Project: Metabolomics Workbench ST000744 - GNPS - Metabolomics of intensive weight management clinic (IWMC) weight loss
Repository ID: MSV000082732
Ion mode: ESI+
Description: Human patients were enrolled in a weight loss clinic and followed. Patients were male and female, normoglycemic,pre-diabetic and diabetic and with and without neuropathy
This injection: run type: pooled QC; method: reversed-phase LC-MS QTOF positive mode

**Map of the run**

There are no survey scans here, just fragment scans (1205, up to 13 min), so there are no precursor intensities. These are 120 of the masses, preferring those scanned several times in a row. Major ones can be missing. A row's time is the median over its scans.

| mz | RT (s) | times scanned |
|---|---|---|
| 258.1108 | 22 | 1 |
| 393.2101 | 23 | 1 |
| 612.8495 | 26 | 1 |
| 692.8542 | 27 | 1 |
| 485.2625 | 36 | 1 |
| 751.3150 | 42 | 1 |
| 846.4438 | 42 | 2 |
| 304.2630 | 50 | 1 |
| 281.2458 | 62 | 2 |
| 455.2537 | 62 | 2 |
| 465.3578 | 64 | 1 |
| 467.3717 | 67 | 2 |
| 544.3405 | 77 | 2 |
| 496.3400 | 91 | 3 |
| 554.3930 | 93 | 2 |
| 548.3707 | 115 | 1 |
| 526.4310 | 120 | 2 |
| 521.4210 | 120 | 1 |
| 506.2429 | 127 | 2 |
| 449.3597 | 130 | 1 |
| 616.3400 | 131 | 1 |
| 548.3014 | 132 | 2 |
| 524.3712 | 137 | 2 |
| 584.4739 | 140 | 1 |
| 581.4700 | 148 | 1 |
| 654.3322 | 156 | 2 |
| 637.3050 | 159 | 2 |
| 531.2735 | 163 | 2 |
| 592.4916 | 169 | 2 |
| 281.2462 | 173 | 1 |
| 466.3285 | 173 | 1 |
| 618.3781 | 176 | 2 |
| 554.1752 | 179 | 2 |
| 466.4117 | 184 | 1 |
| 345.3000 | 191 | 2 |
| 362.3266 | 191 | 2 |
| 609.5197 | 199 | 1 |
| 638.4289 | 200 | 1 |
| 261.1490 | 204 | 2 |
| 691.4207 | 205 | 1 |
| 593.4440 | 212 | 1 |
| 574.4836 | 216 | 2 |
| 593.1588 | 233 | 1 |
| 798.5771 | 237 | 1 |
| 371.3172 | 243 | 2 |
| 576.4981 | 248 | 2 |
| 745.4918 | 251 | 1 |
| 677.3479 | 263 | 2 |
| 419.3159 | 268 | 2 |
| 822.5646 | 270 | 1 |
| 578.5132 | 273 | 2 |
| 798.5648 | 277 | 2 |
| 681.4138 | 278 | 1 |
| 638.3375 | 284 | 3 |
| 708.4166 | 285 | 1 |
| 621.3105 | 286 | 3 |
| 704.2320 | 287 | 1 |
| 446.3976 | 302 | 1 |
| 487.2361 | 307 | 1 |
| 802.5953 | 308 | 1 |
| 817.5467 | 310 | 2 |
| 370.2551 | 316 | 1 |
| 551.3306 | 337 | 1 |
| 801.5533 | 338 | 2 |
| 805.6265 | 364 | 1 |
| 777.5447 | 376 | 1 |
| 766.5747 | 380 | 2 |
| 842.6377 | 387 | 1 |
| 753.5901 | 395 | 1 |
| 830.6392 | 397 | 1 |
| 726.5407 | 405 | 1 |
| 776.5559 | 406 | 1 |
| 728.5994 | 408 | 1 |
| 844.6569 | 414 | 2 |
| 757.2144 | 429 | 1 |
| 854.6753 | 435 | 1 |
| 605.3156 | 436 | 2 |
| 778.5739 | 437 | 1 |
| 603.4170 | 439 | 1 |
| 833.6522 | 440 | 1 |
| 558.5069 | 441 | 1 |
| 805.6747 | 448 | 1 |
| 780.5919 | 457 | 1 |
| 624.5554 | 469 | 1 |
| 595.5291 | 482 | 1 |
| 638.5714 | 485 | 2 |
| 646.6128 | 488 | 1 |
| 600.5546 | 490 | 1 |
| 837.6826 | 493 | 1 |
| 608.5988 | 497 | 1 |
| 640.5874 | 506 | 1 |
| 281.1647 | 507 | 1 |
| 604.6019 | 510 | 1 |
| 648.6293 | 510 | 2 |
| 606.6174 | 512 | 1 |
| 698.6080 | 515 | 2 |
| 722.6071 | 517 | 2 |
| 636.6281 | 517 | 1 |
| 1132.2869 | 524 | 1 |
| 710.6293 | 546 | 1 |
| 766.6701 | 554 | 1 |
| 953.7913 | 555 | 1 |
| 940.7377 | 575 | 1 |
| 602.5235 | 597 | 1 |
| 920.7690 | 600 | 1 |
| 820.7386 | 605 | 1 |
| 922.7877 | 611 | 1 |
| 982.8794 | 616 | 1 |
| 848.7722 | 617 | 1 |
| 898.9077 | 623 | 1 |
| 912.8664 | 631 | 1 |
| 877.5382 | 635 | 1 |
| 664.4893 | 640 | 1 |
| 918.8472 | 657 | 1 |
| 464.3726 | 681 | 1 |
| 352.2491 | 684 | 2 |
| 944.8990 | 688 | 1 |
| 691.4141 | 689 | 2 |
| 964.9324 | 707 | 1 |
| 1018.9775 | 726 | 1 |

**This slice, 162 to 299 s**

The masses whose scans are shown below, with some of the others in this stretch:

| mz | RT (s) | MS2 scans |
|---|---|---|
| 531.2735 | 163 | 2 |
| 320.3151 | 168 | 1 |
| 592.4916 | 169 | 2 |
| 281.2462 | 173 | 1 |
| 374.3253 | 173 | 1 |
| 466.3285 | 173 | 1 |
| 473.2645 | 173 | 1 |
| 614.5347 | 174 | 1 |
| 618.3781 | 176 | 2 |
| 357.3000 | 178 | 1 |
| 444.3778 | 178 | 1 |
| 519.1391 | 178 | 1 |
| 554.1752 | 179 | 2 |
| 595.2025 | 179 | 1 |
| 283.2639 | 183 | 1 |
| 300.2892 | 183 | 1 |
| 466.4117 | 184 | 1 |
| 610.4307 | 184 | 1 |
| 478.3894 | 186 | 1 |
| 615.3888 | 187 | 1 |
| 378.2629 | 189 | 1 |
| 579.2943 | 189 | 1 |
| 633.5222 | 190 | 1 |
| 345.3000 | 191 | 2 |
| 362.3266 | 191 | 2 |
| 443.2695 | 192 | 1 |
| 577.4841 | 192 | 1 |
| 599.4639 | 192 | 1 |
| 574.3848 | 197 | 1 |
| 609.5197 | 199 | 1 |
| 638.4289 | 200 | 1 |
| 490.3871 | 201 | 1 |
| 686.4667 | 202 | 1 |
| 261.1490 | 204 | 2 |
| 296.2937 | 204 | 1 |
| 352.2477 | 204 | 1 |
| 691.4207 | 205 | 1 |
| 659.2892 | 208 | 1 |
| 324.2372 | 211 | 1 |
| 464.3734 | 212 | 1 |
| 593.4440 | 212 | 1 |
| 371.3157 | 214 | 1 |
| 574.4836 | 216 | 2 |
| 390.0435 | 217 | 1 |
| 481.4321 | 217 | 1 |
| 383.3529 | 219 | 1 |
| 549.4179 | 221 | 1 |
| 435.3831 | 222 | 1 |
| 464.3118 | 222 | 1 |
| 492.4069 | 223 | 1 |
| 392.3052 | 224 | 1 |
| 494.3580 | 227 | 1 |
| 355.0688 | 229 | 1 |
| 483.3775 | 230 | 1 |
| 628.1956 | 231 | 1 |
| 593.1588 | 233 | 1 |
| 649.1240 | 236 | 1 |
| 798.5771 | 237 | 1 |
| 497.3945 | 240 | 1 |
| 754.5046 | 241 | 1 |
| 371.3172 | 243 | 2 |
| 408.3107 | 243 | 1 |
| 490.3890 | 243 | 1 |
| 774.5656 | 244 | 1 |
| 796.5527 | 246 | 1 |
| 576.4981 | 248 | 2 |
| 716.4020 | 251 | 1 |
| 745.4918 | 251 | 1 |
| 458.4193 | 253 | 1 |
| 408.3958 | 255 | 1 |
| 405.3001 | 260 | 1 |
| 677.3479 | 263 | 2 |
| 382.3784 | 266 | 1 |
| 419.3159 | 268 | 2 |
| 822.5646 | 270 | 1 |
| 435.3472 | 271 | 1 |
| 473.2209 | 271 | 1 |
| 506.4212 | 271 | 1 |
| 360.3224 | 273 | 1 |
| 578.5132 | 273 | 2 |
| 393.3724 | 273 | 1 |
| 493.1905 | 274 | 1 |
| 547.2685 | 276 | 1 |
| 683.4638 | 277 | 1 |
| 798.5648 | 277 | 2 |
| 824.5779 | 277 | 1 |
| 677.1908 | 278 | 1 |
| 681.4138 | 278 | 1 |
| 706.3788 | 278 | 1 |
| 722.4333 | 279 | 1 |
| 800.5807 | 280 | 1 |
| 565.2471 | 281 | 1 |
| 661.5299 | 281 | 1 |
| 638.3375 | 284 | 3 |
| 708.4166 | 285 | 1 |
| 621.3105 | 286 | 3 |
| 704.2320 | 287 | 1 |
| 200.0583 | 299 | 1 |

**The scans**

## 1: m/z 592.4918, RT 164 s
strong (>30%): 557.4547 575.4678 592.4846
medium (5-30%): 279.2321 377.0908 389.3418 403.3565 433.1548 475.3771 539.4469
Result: Ion C36H66NO5+, likely [M+NH4]+ of C36H62O5; structure open. (p = 0.92).
Fragment ions: 279.2321 C18H31O2+ | 389.3418 C26H45O2+ | 403.3565 C27H47O2+ | 475.3771 C30H51O4+ | 539.4469 C36H59O3+ loss of 2 H2O + NH3 | 557.4547 C36H61O4+ loss of H2O + NH3 | 575.4678 C36H63O5+ loss of NH3

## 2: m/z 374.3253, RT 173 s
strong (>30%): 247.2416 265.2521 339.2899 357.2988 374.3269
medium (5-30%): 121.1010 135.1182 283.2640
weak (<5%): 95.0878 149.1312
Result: Lipid MG 18:1 (C21H40O4, [M+NH4]+); chains and positions are not fixed. (p = 0.90).
Fragment ions: 121.1010 C9H13+ | 149.1312 C11H17+ | 247.2416 C18H31+ | 265.2521 C18H33O+ | 283.2640 C18H35O2+ loss of C3H9NO2 | 339.2899 C21H39O3+ loss of H2O + NH3 | 357.2988 C21H41O4+ loss of NH3 | 374.3269 C21H44NO4+ precursor

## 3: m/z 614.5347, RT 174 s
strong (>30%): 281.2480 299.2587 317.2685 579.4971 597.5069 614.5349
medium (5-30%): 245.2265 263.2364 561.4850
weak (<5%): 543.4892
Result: Ion C36H72NO6+, likely [M+NH4]+ of C36H68O6; structure open. (p = 0.91).
Fragment ions: 245.2265 C18H29+ | 263.2364 C18H31O+ | 281.2480 C18H33O2+ | 299.2587 C18H35O3+ | 317.2685 C18H37O4+ | 561.4850 C36H65O4+ loss of 2 H2O + NH3 | 579.4971 C36H67O5+ loss of H2O + NH3 | 597.5069 C36H69O6+ loss of NH3 | 614.5349 C36H72NO6+ precursor

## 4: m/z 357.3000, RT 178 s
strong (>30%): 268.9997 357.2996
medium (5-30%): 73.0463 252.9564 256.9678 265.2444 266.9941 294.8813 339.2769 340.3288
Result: Appears at about the same time as scan 2, and the two masses fit one molecule, C21H40O4, as [M+NH4]+ there and [M+H]+ here. That would make the ion C21H41O4+.

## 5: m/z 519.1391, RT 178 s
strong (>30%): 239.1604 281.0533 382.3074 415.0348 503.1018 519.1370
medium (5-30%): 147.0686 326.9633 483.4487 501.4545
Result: Reads as siloxane background ion. (p = 0.95)

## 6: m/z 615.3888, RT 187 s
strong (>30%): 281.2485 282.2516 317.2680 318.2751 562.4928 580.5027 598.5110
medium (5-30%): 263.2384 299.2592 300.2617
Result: Ion formula C34H56NaO8+; adduct and structure open. Another ion of the same compound would help confirm this.

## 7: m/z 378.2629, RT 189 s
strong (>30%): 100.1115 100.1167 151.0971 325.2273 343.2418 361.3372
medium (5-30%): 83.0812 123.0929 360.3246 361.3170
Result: By mass alone: 100.1115 C6H14N+. No confident formula. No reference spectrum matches.

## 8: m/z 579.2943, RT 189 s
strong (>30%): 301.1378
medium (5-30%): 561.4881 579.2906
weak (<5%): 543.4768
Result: Ion formula probably C32H44NaO8+. This scan alone may not settle the call. Much of the strong signal is not assigned to this ion.

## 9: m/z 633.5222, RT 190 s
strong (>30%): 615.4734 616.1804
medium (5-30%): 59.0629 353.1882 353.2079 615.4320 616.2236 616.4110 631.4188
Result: Ion formula probably C38H69N2O5+. Another ion of the same compound would help confirm this.

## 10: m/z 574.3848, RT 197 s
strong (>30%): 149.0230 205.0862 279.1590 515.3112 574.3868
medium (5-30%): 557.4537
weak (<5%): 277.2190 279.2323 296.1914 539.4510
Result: Ion C28H58NNaO7P+, likely [M+Na]+ of C28H58NO7P; structure open. (p = 0.76). Likely class: Glycerophospholipids.
Fragment ions: 149.0230 C8H5O3+ | 205.0862 C12H13O3+ | 279.1590 C16H23O4+ | 515.3112 C25H49NaO7P+ loss of C3H9N | 574.3868 C28H58NNaO7P+ precursor

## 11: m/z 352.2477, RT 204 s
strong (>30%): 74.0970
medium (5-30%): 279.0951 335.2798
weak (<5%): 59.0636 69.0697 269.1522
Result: Ion formula C20H34NO4+; adduct and structure open. This scan alone may not settle the call. (p = 0.92).
Fragment ions: 74.0970 C4H12N+

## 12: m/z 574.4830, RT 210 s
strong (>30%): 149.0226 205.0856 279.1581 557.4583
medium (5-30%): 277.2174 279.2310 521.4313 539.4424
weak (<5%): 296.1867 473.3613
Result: Ion formula probably C36H64NO4+. (p = 0.65).
Fragment ions: 149.0226 C8H5O3+ | 205.0856 C12H13O3+ | 277.2174 C18H29O2+ | 279.1581 C16H23O4+ | 279.2310 C18H31O2+ | 296.1867 C16H26NO4+ | 473.3613 C30H49O4+ | 521.4313 C36H57O2+ loss of 2 H2O + NH3 | 539.4424 C36H59O3+ loss of H2O + NH3 | 557.4583 C36H61O4+ loss of NH3

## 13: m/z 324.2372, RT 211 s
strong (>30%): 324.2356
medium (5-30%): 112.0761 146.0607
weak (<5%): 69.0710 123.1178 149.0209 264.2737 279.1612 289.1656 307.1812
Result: By mass alone: 123.1178 C9H15+, 112.0761 C6H10NO+, 69.0710 C5H9+. Ranked ion formulas (unconfirmed): C15H34NO6+, score 0.48; C19H34NOS+, score 0.11. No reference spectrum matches.

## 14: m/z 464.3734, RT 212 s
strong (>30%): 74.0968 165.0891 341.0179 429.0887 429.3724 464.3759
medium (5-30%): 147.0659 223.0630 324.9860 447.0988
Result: Ion formula probably C28H50NO4+. This scan alone may not settle the call. Much of the strong signal is not assigned to this ion.

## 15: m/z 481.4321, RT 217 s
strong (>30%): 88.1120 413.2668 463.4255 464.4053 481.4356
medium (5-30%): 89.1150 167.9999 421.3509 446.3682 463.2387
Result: Mass differences fit NH3 to 464.4053. By mass alone: 88.1120 C5H14N+. No confident formula. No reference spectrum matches.

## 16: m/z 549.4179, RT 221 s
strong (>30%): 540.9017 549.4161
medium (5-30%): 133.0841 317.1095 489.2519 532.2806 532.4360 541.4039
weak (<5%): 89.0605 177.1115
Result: By mass alone: 89.0605 C4H9O2+. No confident formula. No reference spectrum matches.

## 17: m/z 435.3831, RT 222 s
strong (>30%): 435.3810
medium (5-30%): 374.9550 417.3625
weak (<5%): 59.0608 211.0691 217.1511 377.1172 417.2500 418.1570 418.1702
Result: Ion formula probably C26H52NaO3+. Another ion of the same compound would help confirm this.

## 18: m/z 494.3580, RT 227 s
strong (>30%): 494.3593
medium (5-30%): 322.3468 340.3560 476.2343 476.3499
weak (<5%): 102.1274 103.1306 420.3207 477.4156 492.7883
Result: Likely the lipid LPE O-20:1 (C25H52NO6P, [M+H]+). (p = 0.87).
Fragment ions: 102.1274 C6H16N+ | 322.3468 C22H44N+ | 340.3560 C22H46NO+ | 420.3207 C22H47NO4P+ loss of C3H6O2 | 476.3499 C25H51NO5P+ loss of H2O | 494.3593 C25H53NO6P+ precursor

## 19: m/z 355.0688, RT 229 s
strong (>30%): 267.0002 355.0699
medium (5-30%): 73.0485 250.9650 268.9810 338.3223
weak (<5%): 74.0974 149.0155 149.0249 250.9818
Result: Reads as siloxane background ion. (p = 0.95)

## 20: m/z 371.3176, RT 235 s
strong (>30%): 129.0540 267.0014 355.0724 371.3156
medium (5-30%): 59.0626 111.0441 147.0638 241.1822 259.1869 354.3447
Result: No confident formula. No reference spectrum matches.

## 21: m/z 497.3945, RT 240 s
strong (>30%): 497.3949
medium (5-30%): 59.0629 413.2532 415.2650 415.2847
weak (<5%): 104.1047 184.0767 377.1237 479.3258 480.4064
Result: Ion formula C28H53N2O5+; adduct and structure open. Another ion of the same compound would help confirm this.

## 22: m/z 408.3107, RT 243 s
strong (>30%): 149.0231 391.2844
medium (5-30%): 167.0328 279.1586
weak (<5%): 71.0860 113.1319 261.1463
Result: Ion C24H42NO4+, likely [M+NH4]+ of C24H38O4; structure open. (p = 0.87). Likely class: Benzene and substituted derivatives.
Fragment ions: 149.0231 C8H5O3+ | 167.0328 C8H7O4+ | 279.1586 C16H23O4+ | 391.2844 C24H39O4+ loss of NH3

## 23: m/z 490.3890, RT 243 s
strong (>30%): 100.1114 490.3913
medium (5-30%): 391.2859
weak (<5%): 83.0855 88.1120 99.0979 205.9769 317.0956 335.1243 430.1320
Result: By mass alone: 100.1114 C6H14N+, 88.1120 C5H14N+. Ranked ion formulas (unconfirmed): C30H52NO4+, score 0.44. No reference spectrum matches.

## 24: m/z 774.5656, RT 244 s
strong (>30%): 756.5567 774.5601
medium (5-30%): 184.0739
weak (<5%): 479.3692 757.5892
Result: A weak lead: PC 34:2;O, C42H80NO9P, [M+H]+. This scan alone may not settle the call. (p = 0.69).
Fragment ions: 184.0739 C5H15NO4P+ | 756.5567 C42H79NO8P+ loss of H2O | 774.5601 C42H81NO9P+ precursor

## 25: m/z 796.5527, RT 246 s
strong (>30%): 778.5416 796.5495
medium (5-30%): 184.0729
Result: Appears at about the same time as scan 24, and together they fit one molecule, C42H80NO9P, as [M+H]+ there and [M+Na]+ here. From this scan alone: Ion formula probably C44H79NO9P+. (p = 0.58).
Fragment ions: 184.0729 C5H15NO4P+ | 778.5416 C44H77NO8P+ loss of H2O | 796.5495 C44H79NO9P+ precursor

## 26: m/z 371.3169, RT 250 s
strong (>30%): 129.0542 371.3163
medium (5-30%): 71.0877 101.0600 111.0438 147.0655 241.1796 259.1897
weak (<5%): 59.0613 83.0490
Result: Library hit: Di(2-ethylhexyl) adipate; C22H42O4; [M+H]+; CCCCC(CC)COC(=O)CCCCC(=O)OCC(CC)CCCC. Isomers are not excluded.
Fragment ions: 83.0490 C5H7O+ | 101.0600 C5H9O2+ | 111.0438 C6H7O2+ | 129.0542 C6H9O3+ | 147.0655 C6H11O4+ | 241.1796 C14H25O3+ (*C(=O)CCCCC(=O)OCC(CC)CCCC) | 259.1897 C14H27O4+ (*OC(=O)CCCCC(=O)OCC(CC)CCCC) | 371.3163 C22H43O4+ precursor

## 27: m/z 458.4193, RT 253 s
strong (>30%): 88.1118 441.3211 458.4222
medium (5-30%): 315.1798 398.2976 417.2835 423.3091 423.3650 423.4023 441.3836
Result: By mass alone: 88.1118 C5H14N+. No confident formula. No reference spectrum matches.

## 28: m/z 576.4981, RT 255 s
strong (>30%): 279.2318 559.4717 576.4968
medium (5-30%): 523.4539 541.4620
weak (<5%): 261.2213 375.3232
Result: Ion C36H66NO4+, likely [M+NH4]+ of C36H62O4; structure open. (p = 0.98). Likely class: Fatty Acyls.
Fragment ions: 279.2318 C18H31O2+ | 523.4539 C36H59O2+ loss of 2 H2O + NH3 | 541.4620 C36H61O3+ loss of H2O + NH3 | 559.4717 C36H63O4+ loss of NH3 | 576.4968 C36H66NO4+ precursor

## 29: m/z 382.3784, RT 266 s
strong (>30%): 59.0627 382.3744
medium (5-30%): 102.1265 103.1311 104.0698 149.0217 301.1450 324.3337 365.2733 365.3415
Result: By mass alone: 104.0698 C4H10NO2+, 102.1265 C6H16N+. No confident formula. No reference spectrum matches.

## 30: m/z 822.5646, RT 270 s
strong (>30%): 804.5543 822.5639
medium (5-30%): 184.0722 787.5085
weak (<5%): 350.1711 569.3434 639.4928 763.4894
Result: Likely the lipid PC 38:6;O (C46H80NO9P, [M+H]+). (p = 0.86).
Fragment ions: 184.0722 C5H15NO4P+ | 804.5543 C46H79NO8P+ loss of H2O | 822.5639 C46H81NO9P+ precursor

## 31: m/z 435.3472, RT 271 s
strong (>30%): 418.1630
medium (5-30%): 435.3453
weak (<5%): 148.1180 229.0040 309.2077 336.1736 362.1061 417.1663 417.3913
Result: Ion formula probably C27H47O4+. This scan alone may not settle the call. Much of the strong signal is not assigned to this ion.

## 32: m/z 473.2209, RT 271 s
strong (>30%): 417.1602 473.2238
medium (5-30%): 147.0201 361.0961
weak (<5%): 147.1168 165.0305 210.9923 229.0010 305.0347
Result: Mass differences fit C4H8 to 417.1602. Ranked ion formulas (unconfirmed): C23H39O6P2+, score 0.22. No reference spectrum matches.

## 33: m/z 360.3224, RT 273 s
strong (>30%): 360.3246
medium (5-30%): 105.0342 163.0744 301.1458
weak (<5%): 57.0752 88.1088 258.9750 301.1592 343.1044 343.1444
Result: Ion formula probably C22H43NNaO+. Another ion of the same compound would help confirm this.

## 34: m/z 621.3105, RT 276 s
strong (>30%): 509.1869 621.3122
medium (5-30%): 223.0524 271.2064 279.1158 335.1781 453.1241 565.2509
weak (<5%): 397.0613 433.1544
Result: Ion C33H51O7P2+, likely [M+H]+ of C33H50O7P2; structure open. (p = 0.95). Likely class: Benzene and substituted derivatives.
Fragment ions: 271.2064 C19H27O+ | 397.0613 C17H19O7P2+ | 433.1544 C19H31O7P2+ | 453.1241 C21H27O7P2+ | 509.1869 C25H35O7P2+ | 565.2509 C29H43O7P2+ loss of C4H8 | 621.3122 C33H51O7P2+ precursor

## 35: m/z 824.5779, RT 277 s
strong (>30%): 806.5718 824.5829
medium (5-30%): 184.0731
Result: A weak lead: PC O-38:6;O2, C46H82NO9P, [M+H]+. (p = 0.64).
Fragment ions: 184.0731 C5H15NO4P+ | 806.5718 C46H81NO8P+ loss of H2O | 824.5829 C46H83NO9P+ precursor

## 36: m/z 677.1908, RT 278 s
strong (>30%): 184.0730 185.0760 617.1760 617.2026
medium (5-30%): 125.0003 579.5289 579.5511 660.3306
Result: Ranked ion formulas (unconfirmed): C22H38N4O18P+, score 0.08. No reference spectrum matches.

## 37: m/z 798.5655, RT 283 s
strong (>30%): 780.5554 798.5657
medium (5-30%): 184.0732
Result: Ion C44H81NO9P+, likely [M+H]+ of C44H80NO9P; structure open. (p = 0.73).
Fragment ions: 184.0732 C5H15NO4P+ | 780.5554 C44H79NO8P+ loss of H2O | 798.5657 C44H81NO9P+ precursor

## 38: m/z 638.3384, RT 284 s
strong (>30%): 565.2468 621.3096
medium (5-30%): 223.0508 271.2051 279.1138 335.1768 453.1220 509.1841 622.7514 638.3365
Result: Elutes with scan 34, and the two masses fit one molecule, C33H50O7P2, as [M+H]+ there and [M+NH4]+ here. That would make the ion C33H54NO7P2+.
Ranked candidates for C33H50O7P2 [M+NH4]+: CC(C)(C)c1ccc(OP2OCC3(CO2)COP(=O)(Oc2ccc(C(C)(C)C)cc2C(C)(C)C)OC3)c(C(C)(C)C)c1 (39%) | other (61%)
Fragment ions: 271.2051 C19H27O+ | 453.1220 C21H27O7P2+ | 509.1841 C25H35O7P2+ | 565.2468 C29H43O7P2+ loss of C4H11N | 621.3096 C33H51O7P2+ loss of NH3 | 638.3365 C33H54NO7P2+ precursor

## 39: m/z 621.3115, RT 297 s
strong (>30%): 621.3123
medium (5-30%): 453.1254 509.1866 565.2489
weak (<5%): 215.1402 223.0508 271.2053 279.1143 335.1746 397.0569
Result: Ion C33H51O7P2+, likely [M+H]+ of C33H50O7P2; structure open. (p = 0.93). Likely class: Benzene and substituted derivatives.
Fragment ions: 271.2053 C19H27O+ | 279.1143 C15H20O3P+ | 397.0569 C17H19O7P2+ | 453.1254 C21H27O7P2+ | 509.1866 C25H35O7P2+ | 565.2489 C29H43O7P2+ loss of C4H8 | 621.3123 C33H51O7P2+ precursor

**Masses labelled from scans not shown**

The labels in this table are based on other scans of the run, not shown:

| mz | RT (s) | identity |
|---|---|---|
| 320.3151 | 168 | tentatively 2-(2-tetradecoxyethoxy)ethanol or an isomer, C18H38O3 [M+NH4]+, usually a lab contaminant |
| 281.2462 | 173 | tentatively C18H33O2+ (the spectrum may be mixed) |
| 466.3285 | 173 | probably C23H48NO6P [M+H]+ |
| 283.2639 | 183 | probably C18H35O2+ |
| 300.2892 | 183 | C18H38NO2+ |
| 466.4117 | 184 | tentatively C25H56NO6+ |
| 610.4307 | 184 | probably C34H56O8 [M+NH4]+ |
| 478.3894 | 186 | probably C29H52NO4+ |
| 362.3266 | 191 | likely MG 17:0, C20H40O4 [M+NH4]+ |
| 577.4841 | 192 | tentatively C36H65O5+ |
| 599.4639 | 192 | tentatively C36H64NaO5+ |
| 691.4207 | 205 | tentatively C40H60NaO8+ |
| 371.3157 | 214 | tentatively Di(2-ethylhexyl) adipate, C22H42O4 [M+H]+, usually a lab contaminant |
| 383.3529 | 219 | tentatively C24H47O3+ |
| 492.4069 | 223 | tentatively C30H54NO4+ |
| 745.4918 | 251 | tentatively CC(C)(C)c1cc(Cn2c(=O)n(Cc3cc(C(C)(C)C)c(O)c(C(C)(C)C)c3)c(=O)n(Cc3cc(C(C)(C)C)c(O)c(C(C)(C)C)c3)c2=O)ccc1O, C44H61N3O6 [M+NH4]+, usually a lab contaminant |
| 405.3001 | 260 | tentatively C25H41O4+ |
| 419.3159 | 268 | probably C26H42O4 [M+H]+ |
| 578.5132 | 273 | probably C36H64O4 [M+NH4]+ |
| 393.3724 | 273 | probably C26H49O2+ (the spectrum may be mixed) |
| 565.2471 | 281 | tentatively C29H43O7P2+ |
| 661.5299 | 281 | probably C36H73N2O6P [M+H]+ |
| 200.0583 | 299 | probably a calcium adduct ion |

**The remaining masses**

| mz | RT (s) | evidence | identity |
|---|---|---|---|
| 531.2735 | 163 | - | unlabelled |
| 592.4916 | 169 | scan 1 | probably C36H62O5 [M+NH4]+ |
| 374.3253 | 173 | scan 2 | MG 18:1, C21H40O4 [M+NH4]+ |
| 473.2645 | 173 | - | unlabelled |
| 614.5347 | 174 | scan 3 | probably C36H68O6 [M+NH4]+ |
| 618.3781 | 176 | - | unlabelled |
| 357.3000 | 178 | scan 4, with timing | probably [M+H]+ of the molecule that gives 374.3253 (MG 18:1) |
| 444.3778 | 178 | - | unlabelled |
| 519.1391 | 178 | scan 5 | probably a siloxane background ion |
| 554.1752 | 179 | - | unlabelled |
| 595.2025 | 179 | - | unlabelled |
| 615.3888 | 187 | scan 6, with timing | probably [M+Na]+ of the molecule that gives 610.4307 (C34H56O8) |
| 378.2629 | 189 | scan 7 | unlabelled |
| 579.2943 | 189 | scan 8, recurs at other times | tentatively C32H44NaO8+ (the spectrum may be mixed) (perhaps background, or a peak's tail) |
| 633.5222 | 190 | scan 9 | tentatively C38H69N2O5+ |
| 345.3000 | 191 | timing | probably [M+H]+ of the molecule that gives 362.3266 (likely MG 17:0) |
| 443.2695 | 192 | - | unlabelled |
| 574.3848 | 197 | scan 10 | probably C28H58NO7P [M+Na]+ |
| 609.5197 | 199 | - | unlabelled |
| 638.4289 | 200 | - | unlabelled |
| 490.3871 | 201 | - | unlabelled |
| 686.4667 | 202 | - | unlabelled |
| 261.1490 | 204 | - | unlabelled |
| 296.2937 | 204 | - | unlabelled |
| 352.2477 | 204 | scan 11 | probably C20H34NO4+ |
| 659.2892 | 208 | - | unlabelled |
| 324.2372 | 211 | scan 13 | unlabelled |
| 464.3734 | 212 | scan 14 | tentatively C28H50NO4+ (the spectrum may be mixed) |
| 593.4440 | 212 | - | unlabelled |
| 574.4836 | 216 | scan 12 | tentatively C36H64NO4+ |
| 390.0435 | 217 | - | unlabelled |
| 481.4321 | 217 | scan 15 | unlabelled |
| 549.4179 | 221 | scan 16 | unlabelled |
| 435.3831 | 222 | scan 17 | tentatively C26H52NaO3+ |
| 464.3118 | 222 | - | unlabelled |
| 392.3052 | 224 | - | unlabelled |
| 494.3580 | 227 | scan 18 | likely LPE O-20:1, C25H52NO6P [M+H]+ |
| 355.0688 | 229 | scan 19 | probably a siloxane background ion |
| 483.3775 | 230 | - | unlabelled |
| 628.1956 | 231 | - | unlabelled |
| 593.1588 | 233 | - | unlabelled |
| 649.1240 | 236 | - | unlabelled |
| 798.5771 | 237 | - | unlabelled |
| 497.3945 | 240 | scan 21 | probably C28H53N2O5+ |
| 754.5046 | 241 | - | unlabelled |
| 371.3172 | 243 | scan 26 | putatively Di(2-ethylhexyl) adipate, C22H42O4 [M+H]+, usually a lab contaminant |
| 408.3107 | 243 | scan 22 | probably C24H38O4 [M+NH4]+ |
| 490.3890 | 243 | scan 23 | unlabelled |
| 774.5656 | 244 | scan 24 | tentatively PC 34:2;O, C42H80NO9P [M+H]+ |
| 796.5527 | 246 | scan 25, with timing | tentatively C44H79NO9P+, though it may just be [M+Na]+ of the molecule that gives 774.5656 (tentatively PC 34:2;O) |
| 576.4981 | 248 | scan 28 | probably C36H62O4 [M+NH4]+ |
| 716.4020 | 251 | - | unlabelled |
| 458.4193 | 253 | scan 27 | unlabelled |
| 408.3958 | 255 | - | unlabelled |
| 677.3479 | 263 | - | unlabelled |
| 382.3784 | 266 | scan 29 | unlabelled |
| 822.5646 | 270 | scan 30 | likely PC 38:6;O, C46H80NO9P [M+H]+ |
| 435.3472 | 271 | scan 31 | tentatively C27H47O4+ (the spectrum may be mixed) |
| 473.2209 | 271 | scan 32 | unlabelled |
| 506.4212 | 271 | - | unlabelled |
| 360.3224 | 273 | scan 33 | tentatively C22H43NNaO+ |
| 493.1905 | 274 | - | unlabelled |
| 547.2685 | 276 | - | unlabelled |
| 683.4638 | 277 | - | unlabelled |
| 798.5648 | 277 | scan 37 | probably C44H80NO9P [M+H]+ |
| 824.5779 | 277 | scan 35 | tentatively PC O-38:6;O2, C46H82NO9P [M+H]+ |
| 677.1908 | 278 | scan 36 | unlabelled |
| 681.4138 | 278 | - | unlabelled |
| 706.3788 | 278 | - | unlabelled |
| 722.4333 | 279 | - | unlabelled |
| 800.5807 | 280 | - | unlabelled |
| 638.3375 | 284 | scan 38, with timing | probably [M+NH4]+ of the molecule that gives 621.3105 (C33H50O7P2) |
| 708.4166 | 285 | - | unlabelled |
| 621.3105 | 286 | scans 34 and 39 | probably C33H50O7P2 [M+H]+ |
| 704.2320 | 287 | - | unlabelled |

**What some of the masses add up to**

- At 173 s, 2 masses probably come from one molecule, MG 18:1 (C21H40O4): 374.3253 [M+NH4]+ and 357.3000 [M+H]+.
- At 184 s, 2 masses probably come from one molecule, C34H56O8: 610.4307 [M+NH4]+ and 615.3888 [M+Na]+.
- At 191 s, 2 masses probably come from one molecule, likely MG 17:0 (C20H40O4): 362.3266 [M+NH4]+ and 345.3000 [M+H]+.
- At 286 s, 2 masses probably come from one molecule, C33H50O7P2: 621.3105 [M+H]+ and 638.3375 [M+NH4]+.